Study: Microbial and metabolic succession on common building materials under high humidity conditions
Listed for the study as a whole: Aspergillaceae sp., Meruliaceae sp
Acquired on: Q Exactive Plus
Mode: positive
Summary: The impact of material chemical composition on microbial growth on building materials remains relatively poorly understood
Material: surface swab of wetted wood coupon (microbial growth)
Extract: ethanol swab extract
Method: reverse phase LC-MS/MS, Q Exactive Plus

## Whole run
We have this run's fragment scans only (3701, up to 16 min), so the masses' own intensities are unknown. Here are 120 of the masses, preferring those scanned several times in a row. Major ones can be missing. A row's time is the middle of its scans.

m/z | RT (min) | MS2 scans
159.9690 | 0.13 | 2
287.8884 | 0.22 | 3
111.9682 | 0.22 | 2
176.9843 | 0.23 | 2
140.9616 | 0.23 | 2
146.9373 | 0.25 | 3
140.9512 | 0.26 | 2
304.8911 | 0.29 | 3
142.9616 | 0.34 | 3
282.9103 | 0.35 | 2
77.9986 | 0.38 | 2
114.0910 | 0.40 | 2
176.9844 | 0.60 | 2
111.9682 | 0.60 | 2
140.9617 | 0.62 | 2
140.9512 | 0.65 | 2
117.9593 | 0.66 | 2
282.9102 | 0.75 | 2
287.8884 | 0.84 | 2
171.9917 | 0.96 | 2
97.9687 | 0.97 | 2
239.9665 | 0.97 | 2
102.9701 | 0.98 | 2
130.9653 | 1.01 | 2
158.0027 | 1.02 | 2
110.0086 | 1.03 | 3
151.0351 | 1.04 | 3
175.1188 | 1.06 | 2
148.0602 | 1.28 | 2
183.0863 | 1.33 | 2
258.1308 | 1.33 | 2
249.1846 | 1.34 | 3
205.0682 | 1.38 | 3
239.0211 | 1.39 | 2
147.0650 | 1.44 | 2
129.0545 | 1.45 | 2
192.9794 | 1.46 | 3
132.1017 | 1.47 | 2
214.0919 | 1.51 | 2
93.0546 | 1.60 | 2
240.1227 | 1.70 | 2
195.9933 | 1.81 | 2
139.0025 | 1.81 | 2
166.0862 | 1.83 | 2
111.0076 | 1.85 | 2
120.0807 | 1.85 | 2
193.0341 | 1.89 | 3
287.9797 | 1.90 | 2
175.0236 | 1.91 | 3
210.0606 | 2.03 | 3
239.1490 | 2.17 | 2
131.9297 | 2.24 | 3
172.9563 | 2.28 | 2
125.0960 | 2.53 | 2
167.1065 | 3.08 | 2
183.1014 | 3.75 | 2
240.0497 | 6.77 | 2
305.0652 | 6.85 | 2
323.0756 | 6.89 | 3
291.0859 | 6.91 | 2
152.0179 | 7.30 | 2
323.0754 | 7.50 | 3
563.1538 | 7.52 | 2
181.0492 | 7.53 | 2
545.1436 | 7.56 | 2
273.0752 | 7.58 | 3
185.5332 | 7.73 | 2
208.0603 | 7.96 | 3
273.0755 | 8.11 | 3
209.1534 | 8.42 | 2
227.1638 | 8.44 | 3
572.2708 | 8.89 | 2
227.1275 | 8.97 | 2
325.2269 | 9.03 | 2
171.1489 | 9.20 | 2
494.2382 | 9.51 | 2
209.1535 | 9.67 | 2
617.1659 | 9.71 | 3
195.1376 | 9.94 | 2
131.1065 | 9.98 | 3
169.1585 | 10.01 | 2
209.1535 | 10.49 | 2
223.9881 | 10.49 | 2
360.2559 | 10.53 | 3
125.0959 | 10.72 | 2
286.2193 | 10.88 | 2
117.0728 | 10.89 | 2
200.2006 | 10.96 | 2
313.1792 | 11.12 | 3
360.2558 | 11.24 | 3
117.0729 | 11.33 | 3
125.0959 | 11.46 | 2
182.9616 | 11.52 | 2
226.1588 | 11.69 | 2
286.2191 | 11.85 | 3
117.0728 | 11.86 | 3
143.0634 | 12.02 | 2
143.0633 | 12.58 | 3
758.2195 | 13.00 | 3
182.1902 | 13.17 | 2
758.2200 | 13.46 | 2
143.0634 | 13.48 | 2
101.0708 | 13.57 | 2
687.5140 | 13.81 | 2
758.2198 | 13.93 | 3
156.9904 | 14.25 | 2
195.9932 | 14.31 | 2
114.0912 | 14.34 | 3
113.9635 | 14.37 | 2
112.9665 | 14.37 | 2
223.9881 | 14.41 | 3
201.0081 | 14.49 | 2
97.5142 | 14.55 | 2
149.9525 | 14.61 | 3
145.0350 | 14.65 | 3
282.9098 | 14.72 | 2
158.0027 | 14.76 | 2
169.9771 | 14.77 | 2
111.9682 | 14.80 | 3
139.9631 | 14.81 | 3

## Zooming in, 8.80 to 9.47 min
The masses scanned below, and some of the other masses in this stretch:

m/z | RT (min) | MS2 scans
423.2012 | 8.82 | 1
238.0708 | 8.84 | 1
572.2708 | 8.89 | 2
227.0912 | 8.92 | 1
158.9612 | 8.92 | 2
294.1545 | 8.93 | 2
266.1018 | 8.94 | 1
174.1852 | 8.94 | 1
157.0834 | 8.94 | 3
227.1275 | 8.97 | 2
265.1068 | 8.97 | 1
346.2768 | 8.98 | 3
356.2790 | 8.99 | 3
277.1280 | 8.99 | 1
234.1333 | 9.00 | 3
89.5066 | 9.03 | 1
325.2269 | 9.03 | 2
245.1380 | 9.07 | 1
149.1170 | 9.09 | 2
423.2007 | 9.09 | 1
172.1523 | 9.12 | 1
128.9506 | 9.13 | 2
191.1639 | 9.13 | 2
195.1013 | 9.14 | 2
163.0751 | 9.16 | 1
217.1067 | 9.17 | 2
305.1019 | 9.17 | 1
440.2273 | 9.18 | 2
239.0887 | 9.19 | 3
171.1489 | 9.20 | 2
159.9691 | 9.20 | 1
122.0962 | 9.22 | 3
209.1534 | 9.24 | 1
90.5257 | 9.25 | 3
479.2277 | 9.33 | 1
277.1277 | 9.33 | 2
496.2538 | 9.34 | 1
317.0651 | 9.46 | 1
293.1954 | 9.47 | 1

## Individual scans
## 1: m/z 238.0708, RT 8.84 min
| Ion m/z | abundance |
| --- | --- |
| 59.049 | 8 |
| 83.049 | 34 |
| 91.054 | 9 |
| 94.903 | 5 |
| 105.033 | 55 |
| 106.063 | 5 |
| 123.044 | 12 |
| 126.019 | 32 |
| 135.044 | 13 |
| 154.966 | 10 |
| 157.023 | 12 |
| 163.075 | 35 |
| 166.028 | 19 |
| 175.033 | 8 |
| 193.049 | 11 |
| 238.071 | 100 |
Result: Ion C11H12NO5+, likely [M+H]+ of C11H11NO5; structure open. (p = 0.92).
Peak assignments: 238.071: C11H12NO5+ precursor; 193.049: C10H9O4+ loss of CH3NO; 163.075: C10H11O2+ loss of CHNO3; 135.044: C8H7O2+; 126.019: C5H4NO3+; 123.044: C7H7O2+; 105.033: C7H5O+; 91.054: C7H7+; 83.049: C5H7O+; 59.049: C3H7O+

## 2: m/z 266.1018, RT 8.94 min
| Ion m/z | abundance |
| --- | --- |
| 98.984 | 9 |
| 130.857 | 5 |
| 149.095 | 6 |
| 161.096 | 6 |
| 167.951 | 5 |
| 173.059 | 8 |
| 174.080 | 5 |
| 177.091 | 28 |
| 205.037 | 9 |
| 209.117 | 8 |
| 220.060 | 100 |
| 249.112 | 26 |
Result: Losses from the precursor: C2H6O to 220.060. Tentative formulas, best first: C13H16NO5+, score 0.83. Top candidate: [M+H]+ of C13H15NO5. If C13H16NO5+: fragments: 220.060 C11H10NO4+, 177.091 C11H13O2+, 173.059 C11H9O2+, 161.096 C11H13O+. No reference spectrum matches.

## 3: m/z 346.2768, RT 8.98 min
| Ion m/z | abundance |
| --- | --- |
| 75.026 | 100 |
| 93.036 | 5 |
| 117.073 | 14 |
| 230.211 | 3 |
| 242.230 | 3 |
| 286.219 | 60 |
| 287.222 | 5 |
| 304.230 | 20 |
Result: Losses from the precursor: C3H6 to 304.230. Tentative formulas, best first: C19H40NO2S+, score 0.33. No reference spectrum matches.

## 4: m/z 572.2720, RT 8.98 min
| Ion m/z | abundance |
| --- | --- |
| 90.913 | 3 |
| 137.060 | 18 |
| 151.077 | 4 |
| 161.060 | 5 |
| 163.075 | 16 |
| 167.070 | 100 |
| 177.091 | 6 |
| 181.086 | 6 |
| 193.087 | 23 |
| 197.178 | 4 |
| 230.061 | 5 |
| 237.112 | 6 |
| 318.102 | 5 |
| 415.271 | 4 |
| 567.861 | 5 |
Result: Tentatively Ssioriside, COc1cc(CC(CO)C(COC2OCC(O)C(O)C2O)Cc2cc(OC)c(O)c(OC)c2)cc(OC)c1O or a related isomer (C27H38O12, [M+NH4]+). A better scan would help confirm this. (p = 0.50).
Peak assignments: 318.102: C9H20NO11+; 237.112: C13H17O4+; 193.087: C11H13O3+; 181.086: C10H13O3+; 177.091: C11H13O2+; 167.070: C9H11O3+; 163.075: C10H11O2+; 161.060: C10H9O2+; 137.060: C8H9O2+
Candidates for C27H38O12 [M+NH4]+, with the chance of each: Ssioriside, COc1cc(CC(CO)C(COC2OCC(O)C(O)C2O)Cc2cc(OC)c(O)c(OC)c2)cc(OC)c1O: 36%; not listed: 64%

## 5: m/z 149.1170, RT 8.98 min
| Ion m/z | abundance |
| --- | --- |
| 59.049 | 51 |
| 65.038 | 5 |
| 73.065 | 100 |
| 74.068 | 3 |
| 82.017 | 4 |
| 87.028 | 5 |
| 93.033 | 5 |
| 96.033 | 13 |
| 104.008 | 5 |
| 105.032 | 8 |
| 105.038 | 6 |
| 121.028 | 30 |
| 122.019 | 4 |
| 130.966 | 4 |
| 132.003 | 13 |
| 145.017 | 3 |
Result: Ion C7H17O3+, likely [M+H]+ of C7H16O3; structure open. (p = 0.95).
Peak assignments: 73.065: C4H9O+ loss of C3H8O2; 65.038: C5H5+; 59.049: C3H7O+ loss of C4H10O2
Candidates for C7H16O3 [M+H]+, with the chance of each: 1-(1-methoxypropan-2-yloxy)propan-2-ol, COCC(C)OCC(C)O: 8%; 2-(2-methoxypropoxy)propan-1-ol, COC(C)COC(C)CO: 3%; 1-(2-methoxypropoxy)propan-2-ol, COC(C)COCC(C)O: 3%; not listed: 86%

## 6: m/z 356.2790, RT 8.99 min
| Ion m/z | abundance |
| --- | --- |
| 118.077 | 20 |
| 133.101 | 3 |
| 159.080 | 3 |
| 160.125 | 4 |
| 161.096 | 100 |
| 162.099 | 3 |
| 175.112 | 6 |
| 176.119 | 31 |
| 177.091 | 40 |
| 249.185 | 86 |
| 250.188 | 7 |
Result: Tentatively 1,4-bis(2-tert-butylperoxypropan-2-yl)benzene, CC(C)(C)OOC(C)(C)c1ccc(C(C)(C)OOC(C)(C)C)cc1 (C20H34O4, [M+NH4]+). (p = 0.57).
Peak assignments: 177.091: C11H13O2+; 176.119: C12H16O+•; 175.112: C12H15O+; 161.096: C11H13O+; 118.077: C9H10+•
Candidates for C20H34O4 [M+NH4]+, with the chance of each: 1,4-bis(2-tert-butylperoxypropan-2-yl)benzene, CC(C)(C)OOC(C)(C)c1ccc(C(C)(C)OOC(C)(C)C)cc1: 57%; not listed: 43%

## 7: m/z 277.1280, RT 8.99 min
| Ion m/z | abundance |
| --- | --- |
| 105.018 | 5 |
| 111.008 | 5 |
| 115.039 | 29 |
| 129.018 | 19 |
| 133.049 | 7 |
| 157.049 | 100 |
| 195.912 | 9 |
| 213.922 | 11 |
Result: Tentatively Triethyl citrate, CCOC(=O)CC(O)(CC(=O)OCC)C(=O)OCC (C12H20O7, [M+H]+). (p = 0.62).
Peak assignments: 157.049: C7H9O4+; 133.049: C5H9O4+; 129.018: C5H5O4+; 115.039: C5H7O3+; 111.008: C5H3O3+; 105.018: C3H5O4+
Candidates for C12H20O7 [M+H]+, with the chance of each: Triethyl citrate, CCOC(=O)CC(O)(CC(=O)OCC)C(=O)OCC: 62%; triethyl 1-hydroxypropane-1,2,3-tricarboxylate, CCOC(=O)CC(C(=O)OCC)C(O)C(=O)OCC: 3%; 2,5-diethoxy-3-ethoxycarbonyl-5-oxopentanoic acid, CCOC(=O)CC(C(=O)OCC)C(OCC)C(=O)O: 3%; not listed: 32%

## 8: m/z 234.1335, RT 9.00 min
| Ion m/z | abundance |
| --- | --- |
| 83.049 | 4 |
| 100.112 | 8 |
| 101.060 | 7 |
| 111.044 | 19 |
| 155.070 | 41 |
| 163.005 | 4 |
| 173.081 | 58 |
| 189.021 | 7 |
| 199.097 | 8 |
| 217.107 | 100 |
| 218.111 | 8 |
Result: Ion formula C10H20NO5+; adduct and structure open. (p = 1.00).
Peak assignments: 217.107: C10H17O5+ loss of NH3; 199.097: C10H15O4+ loss of H2O + NH3; 173.081: C8H13O4+ loss of C2H7NO; 155.070: C8H11O3+; 111.044: C6H7O2+; 101.060: C5H9O2+

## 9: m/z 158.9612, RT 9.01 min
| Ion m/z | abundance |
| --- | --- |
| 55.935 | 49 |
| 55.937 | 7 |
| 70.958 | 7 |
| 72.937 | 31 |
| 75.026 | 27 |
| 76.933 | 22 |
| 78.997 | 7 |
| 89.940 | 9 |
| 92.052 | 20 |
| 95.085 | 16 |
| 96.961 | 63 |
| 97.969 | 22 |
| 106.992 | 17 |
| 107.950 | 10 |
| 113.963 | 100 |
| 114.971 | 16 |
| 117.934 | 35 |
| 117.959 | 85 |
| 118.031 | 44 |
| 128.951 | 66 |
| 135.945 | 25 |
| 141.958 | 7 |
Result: Reads as inorganic or metal-containing ion. (p = 0.80)

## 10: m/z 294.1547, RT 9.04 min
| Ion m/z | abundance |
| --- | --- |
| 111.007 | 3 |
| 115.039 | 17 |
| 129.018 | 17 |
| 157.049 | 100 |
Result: Likely Triethyl citrate, CCOC(=O)CC(O)(CC(=O)OCC)C(=O)OCC (C12H20O7, [M+NH4]+). (p = 0.88).
Peak assignments: 157.049: C7H9O4+; 129.018: C5H5O4+; 115.039: C5H7O3+
Candidates for C12H20O7 [M+NH4]+, with the chance of each: Triethyl citrate, CCOC(=O)CC(O)(CC(=O)OCC)C(=O)OCC: 88%; not listed: 12%

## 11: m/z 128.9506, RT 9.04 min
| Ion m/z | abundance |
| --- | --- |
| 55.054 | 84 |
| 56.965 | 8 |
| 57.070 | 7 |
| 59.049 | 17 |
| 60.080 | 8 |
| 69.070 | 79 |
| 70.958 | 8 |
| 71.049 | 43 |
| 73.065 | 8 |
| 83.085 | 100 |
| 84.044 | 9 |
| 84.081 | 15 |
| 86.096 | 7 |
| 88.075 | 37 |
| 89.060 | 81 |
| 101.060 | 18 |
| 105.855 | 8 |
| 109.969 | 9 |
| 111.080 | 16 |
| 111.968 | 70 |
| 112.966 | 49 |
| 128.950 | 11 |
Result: Formula: undetermined. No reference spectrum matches.

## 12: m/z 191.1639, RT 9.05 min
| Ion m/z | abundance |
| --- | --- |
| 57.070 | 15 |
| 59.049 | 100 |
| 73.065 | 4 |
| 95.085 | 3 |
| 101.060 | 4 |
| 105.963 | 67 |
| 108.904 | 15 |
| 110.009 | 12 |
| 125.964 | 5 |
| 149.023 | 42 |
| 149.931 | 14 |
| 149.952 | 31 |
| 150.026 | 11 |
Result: Ion C10H23O3+, likely [M+H]+ of C10H22O3; structure open. Some main peaks are unassigned, so the spectrum may be mixed.

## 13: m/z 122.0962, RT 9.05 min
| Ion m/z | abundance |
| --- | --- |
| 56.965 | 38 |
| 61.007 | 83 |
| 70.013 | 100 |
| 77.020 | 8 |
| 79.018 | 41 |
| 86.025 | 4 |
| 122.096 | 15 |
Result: Tentative composition C8H12N+. This spectrum alone may not be enough to confirm it. Some main peaks are unassigned, so the spectrum may be mixed.

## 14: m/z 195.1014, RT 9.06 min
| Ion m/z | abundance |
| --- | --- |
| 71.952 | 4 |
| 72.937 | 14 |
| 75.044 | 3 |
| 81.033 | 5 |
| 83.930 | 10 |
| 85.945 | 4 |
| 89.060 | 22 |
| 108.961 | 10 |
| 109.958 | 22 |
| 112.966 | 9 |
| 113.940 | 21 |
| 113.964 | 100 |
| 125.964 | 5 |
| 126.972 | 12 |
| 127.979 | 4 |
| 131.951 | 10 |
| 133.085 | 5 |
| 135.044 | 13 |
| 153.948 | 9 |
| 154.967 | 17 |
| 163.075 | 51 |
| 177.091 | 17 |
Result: Ion C11H15O3+, likely [M+H]+ of C11H14O3; structure open. Some main peaks are unassigned, so the spectrum may be mixed.

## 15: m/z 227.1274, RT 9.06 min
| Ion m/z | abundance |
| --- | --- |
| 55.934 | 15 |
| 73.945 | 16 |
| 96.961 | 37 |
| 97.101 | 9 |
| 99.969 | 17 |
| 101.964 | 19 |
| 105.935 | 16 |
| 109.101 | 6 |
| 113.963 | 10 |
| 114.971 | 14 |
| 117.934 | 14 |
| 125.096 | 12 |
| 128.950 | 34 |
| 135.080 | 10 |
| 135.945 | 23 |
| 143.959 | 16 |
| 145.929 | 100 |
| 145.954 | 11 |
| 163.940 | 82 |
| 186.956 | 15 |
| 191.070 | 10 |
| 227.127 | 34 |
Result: Reads as inorganic or metal-containing ion. (p = 0.80)

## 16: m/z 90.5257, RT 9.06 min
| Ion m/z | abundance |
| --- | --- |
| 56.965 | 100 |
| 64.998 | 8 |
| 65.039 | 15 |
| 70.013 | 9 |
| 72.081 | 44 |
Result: Formula: undetermined. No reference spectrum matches.

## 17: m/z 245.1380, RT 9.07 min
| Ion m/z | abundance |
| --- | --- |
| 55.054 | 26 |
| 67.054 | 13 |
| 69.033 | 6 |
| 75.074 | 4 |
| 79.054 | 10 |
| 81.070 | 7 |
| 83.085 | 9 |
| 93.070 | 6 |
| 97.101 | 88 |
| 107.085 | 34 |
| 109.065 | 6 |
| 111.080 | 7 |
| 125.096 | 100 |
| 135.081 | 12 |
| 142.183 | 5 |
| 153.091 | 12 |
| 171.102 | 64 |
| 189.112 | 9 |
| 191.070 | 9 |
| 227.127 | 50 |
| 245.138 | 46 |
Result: Ion formula C12H21O5+; adduct and structure open. (p = 1.00).
Peak assignments: 245.138: C12H21O5+ precursor; 227.127: C12H19O4+ loss of H2O; 189.112: C9H17O4+ loss of C3H4O; 171.102: C9H15O3+ loss of C3H6O2; 153.091: C9H13O2+ loss of C3H8O3; 135.081: C9H11O+; 125.096: C8H13O+; 111.080: C7H11O+; 109.065: C7H9O+; 107.085: C8H11+; 97.101: C7H13+; 93.070: C7H9+; 83.085: C6H11+; 81.070: C6H9+; 79.054: C6H7+; 69.033: C4H5O+; 67.054: C5H7+; 55.054: C4H7+

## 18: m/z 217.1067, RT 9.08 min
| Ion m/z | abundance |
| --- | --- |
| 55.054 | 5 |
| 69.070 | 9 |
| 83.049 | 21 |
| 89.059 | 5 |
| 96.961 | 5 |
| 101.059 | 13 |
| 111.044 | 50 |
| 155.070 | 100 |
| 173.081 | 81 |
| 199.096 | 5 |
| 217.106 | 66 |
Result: Tentatively Lactone G (AA-DEG), O=C1CCCCC(=O)OCCOCCO1 (C10H16O5, [M+H]+). (p = 0.62).
Peak assignments: 217.106: C10H17O5+ precursor; 199.096: C10H15O4+ loss of H2O; 173.081: C8H13O4+ loss of C2H4O; 155.070: C8H11O3+ loss of C2H6O2; 111.044: C6H7O2+; 101.059: C5H9O2+; 89.059: C4H9O2+; 83.049: C5H7O+; 69.070: C5H9+; 55.054: C4H7+
Candidates for C10H16O5 [M+H]+, with the chance of each: Lactone G (AA-DEG), O=C1CCCCC(=O)OCCOCCO1: 62%; not listed: 38%

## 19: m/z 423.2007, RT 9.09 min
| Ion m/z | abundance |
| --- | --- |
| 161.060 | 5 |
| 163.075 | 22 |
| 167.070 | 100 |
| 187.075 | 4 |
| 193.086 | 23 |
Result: Tentatively 5,5'-Dimethoxysecoisolariciresinol, COc1cc(CC(CO)C(CO)Cc2cc(OC)c(O)c(OC)c2)cc(OC)c1O (C22H30O8, [M+H]+). (p = 0.54).
Peak assignments: 193.086: C11H13O3+; 167.070: C9H11O3+; 163.075: C10H11O2+; 161.060: C10H9O2+
Candidates for C22H30O8 [M+H]+, with the chance of each: 5,5'-Dimethoxysecoisolariciresinol, COc1cc(CC(CO)C(CO)Cc2cc(OC)c(O)c(OC)c2)cc(OC)c1O: 54%; COc1cc(CC(O)C(O)CC(O)CCc2cc(OC)c(O)c(OC)c2)ccc1O: 4%; not listed: 42%

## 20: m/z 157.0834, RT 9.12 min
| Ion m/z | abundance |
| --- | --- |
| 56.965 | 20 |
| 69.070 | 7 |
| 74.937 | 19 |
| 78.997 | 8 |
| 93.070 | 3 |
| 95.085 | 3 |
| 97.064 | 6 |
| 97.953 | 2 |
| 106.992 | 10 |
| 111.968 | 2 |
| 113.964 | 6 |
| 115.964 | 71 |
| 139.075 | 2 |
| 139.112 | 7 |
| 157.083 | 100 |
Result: Ion formula C6H14NaO3+; adduct and structure open. Another ion of the same compound would help confirm this. Some main peaks are unassigned, so the spectrum may be mixed.

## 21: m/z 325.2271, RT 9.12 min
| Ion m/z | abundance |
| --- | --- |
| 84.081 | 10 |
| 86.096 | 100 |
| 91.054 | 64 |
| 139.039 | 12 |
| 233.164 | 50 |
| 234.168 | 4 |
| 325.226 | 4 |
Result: Ion formula C21H29N2O+; adduct and structure open. (p = 1.00). Class: Carboxylic acids and derivatives.
Peak assignments: 325.226: C21H29N2O+ precursor; 233.164: C14H21N2O+ loss of C7H8; 91.054: C7H7+; 86.096: C5H12N+; 84.081: C5H10N+

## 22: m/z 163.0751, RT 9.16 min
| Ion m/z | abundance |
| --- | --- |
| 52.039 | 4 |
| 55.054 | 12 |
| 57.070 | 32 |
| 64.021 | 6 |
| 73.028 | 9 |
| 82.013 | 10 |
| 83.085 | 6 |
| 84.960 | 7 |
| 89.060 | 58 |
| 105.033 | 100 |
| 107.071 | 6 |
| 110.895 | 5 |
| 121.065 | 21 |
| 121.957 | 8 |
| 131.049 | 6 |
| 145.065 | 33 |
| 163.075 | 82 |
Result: Ion formula C10H11O2+; adduct and structure open. (p = 1.00).
Peak assignments: 163.075: C10H11O2+ precursor; 145.065: C10H9O+ loss of H2O; 131.049: C9H7O+ loss of CH4O; 121.065: C8H9O+ loss of C2H2O; 105.033: C7H5O+ loss of C3H6O; 73.028: C3H5O2+ loss of C7H6; 55.054: C4H7+

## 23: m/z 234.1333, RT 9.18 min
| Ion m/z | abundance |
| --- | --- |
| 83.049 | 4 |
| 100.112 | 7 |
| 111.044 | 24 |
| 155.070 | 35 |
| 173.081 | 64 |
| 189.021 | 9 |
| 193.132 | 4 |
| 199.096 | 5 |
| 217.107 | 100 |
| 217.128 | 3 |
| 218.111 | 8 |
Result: Ion formula C10H20NO5+; adduct and structure open. (p = 1.00).
Peak assignments: 217.107: C10H17O5+ loss of NH3; 199.096: C10H15O4+ loss of H2O + NH3; 173.081: C8H13O4+ loss of C2H7NO; 155.070: C8H11O3+; 111.044: C6H7O2+; 83.049: C5H7O+

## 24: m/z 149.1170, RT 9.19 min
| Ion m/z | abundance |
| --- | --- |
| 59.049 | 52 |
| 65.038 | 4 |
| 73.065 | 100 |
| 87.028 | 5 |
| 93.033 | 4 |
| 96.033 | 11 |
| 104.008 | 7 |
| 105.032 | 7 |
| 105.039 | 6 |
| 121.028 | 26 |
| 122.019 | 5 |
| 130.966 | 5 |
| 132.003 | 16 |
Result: Ion C7H17O3+, likely [M+H]+ of C7H16O3; structure open. (p = 0.95).
Peak assignments: 73.065: C4H9O+ loss of C3H8O2; 59.049: C3H7O+ loss of C4H10O2
Candidates for C7H16O3 [M+H]+, with the chance of each: 1-(1-methoxypropan-2-yloxy)propan-2-ol, COCC(C)OCC(C)O: 8%; 2-(2-methoxypropoxy)propan-1-ol, COC(C)COC(C)CO: 3%; 1-(2-methoxypropoxy)propan-2-ol, COC(C)COCC(C)O: 3%; not listed: 86%

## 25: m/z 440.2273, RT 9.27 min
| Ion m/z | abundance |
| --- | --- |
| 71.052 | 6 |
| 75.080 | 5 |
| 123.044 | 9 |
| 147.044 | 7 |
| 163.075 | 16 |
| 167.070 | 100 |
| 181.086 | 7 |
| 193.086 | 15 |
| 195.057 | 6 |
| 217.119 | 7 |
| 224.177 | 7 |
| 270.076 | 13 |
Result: Ion C22H34NO8+, likely [M+NH4]+ of C22H30O8; structure open. (p = 0.94).
Peak assignments: 193.086: C11H13O3+; 181.086: C10H13O3+; 167.070: C9H11O3+; 163.075: C10H11O2+; 147.044: C9H7O2+; 123.044: C7H7O2+; 75.080: C4H11O+
Candidates for C22H30O8 [M+NH4]+, with the chance of each: 5,5'-Dimethoxysecoisolariciresinol, COc1cc(CC(CO)C(CO)Cc2cc(OC)c(O)c(OC)c2)cc(OC)c1O: 34%; COc1cc(CC(O)C(O)CC(O)CCc2cc(OC)c(O)c(OC)c2)ccc1O: 5%; not listed: 61%

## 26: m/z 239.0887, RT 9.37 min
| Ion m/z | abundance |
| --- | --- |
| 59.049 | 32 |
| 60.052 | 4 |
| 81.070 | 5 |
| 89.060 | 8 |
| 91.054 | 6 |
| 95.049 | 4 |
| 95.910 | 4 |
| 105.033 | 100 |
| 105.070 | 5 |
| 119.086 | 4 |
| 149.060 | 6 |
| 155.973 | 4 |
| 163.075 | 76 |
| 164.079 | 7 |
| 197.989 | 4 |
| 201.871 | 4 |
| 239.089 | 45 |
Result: Ion formula C10H16NaO5+; adduct and structure open. Another ion of the same compound would help confirm this. (p = 0.96).
Peak assignments: 239.089: C10H16NaO5+ precursor; 163.075: C10H11O2+; 149.060: C9H9O2+; 105.070: C8H9+; 105.033: C7H5O+; 91.054: C7H7+; 89.060: C4H9O2+; 81.070: C6H9+; 59.049: C3H7O+

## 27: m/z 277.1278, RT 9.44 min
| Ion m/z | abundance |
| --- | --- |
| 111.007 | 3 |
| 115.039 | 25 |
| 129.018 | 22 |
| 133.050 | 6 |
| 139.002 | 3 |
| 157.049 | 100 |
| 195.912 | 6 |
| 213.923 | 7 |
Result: Neutral formula C12H20O7 ([M+H]+); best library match Triethyl citrate, SMILES CCOC(=O)CC(O)(CC(=O)OCC)C(=O)OCC.
Peak assignments: 157.049: C7H9O4+; 133.050: C5H9O4+; 129.018: C5H5O4+; 115.039: C5H7O3+; 111.007: C5H3O3+

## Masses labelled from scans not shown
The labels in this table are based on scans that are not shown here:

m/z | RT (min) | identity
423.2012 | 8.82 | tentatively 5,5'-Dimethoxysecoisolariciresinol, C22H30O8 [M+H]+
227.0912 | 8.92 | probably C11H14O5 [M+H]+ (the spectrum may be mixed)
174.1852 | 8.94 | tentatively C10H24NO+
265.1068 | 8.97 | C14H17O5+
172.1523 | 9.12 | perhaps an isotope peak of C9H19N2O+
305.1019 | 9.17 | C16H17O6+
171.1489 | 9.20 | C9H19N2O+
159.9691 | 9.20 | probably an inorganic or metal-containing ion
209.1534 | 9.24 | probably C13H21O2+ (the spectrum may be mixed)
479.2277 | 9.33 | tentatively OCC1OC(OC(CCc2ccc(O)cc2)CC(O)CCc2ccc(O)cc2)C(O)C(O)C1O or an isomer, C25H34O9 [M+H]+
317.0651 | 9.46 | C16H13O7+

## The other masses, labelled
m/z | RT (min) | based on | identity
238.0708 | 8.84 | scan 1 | probably C11H11NO5 [M+H]+
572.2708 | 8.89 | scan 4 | tentatively Ssioriside or an isomer, C27H38O12 [M+NH4]+
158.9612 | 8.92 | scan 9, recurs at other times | probably an inorganic or metal-containing ion (perhaps background, or a peak's tail)
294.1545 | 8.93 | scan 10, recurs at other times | likely Triethyl citrate, C12H20O7 [M+NH4]+, usually a lab contaminant (perhaps background, or a peak's tail)
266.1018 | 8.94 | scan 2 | unknown
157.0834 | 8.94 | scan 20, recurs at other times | probably C6H14NaO3+ (the spectrum may be mixed) (perhaps background, or a peak's tail)
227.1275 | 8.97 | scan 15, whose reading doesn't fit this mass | unknown
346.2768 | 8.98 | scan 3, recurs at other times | unknown (perhaps background, or a peak's tail)
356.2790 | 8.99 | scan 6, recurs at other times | tentatively 1,4-bis(2-tert-butylperoxypropan-2-yl)benzene, C20H34O4 [M+NH4]+, usually a lab contaminant (perhaps background, or a peak's tail)
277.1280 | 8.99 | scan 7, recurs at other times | tentatively Triethyl citrate, C12H20O7 [M+H]+, usually a lab contaminant (perhaps background, or a peak's tail)
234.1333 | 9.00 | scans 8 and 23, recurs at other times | C10H20NO5+ (perhaps background, or a peak's tail)
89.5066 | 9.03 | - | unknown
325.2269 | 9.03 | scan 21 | C21H29N2O+
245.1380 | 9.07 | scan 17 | C12H21O5+
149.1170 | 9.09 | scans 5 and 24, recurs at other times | probably C7H16O3 [M+H]+ (perhaps background, or a peak's tail)
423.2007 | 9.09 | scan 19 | tentatively 5,5'-Dimethoxysecoisolariciresinol, C22H30O8 [M+H]+
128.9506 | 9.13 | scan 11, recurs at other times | unknown (perhaps background, or a peak's tail)
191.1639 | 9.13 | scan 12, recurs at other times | probably C10H22O3 [M+H]+ (the spectrum may be mixed) (perhaps background, or a peak's tail)
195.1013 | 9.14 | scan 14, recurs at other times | probably C11H14O3 [M+H]+ (the spectrum may be mixed) (perhaps background, or a peak's tail)
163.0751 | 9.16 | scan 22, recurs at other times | C10H11O2+ (perhaps background, or a peak's tail)
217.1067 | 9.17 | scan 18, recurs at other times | tentatively Lactone G (AA-DEG), C10H16O5 [M+H]+, usually a lab contaminant (perhaps background, or a peak's tail)
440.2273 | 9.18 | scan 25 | probably C22H30O8 [M+NH4]+
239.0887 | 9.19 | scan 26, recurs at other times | probably C10H16NaO5+ (perhaps background, or a peak's tail)
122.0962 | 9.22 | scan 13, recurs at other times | tentatively C8H12N+ (the spectrum may be mixed) (perhaps background, or a peak's tail)
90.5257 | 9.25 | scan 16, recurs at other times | unknown (perhaps background, or a peak's tail)
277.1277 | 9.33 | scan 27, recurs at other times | putatively Triethyl citrate, C12H20O7 [M+H]+, usually a lab contaminant (perhaps background, or a peak's tail)
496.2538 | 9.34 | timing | probably [M+NH4]+ of the molecule that gives 479.2277 (C25H34O9)
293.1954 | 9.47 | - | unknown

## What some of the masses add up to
- At 9.33 min, 2 masses probably come from one molecule, tentatively OCC1OC(OC(CCc2ccc(O)cc2)CC(O)CCc2ccc(O)cc2)C(O)C(O)C1O or an isomer (C25H34O9): 479.2277 [M+H]+ and 496.2538 [M+NH4]+.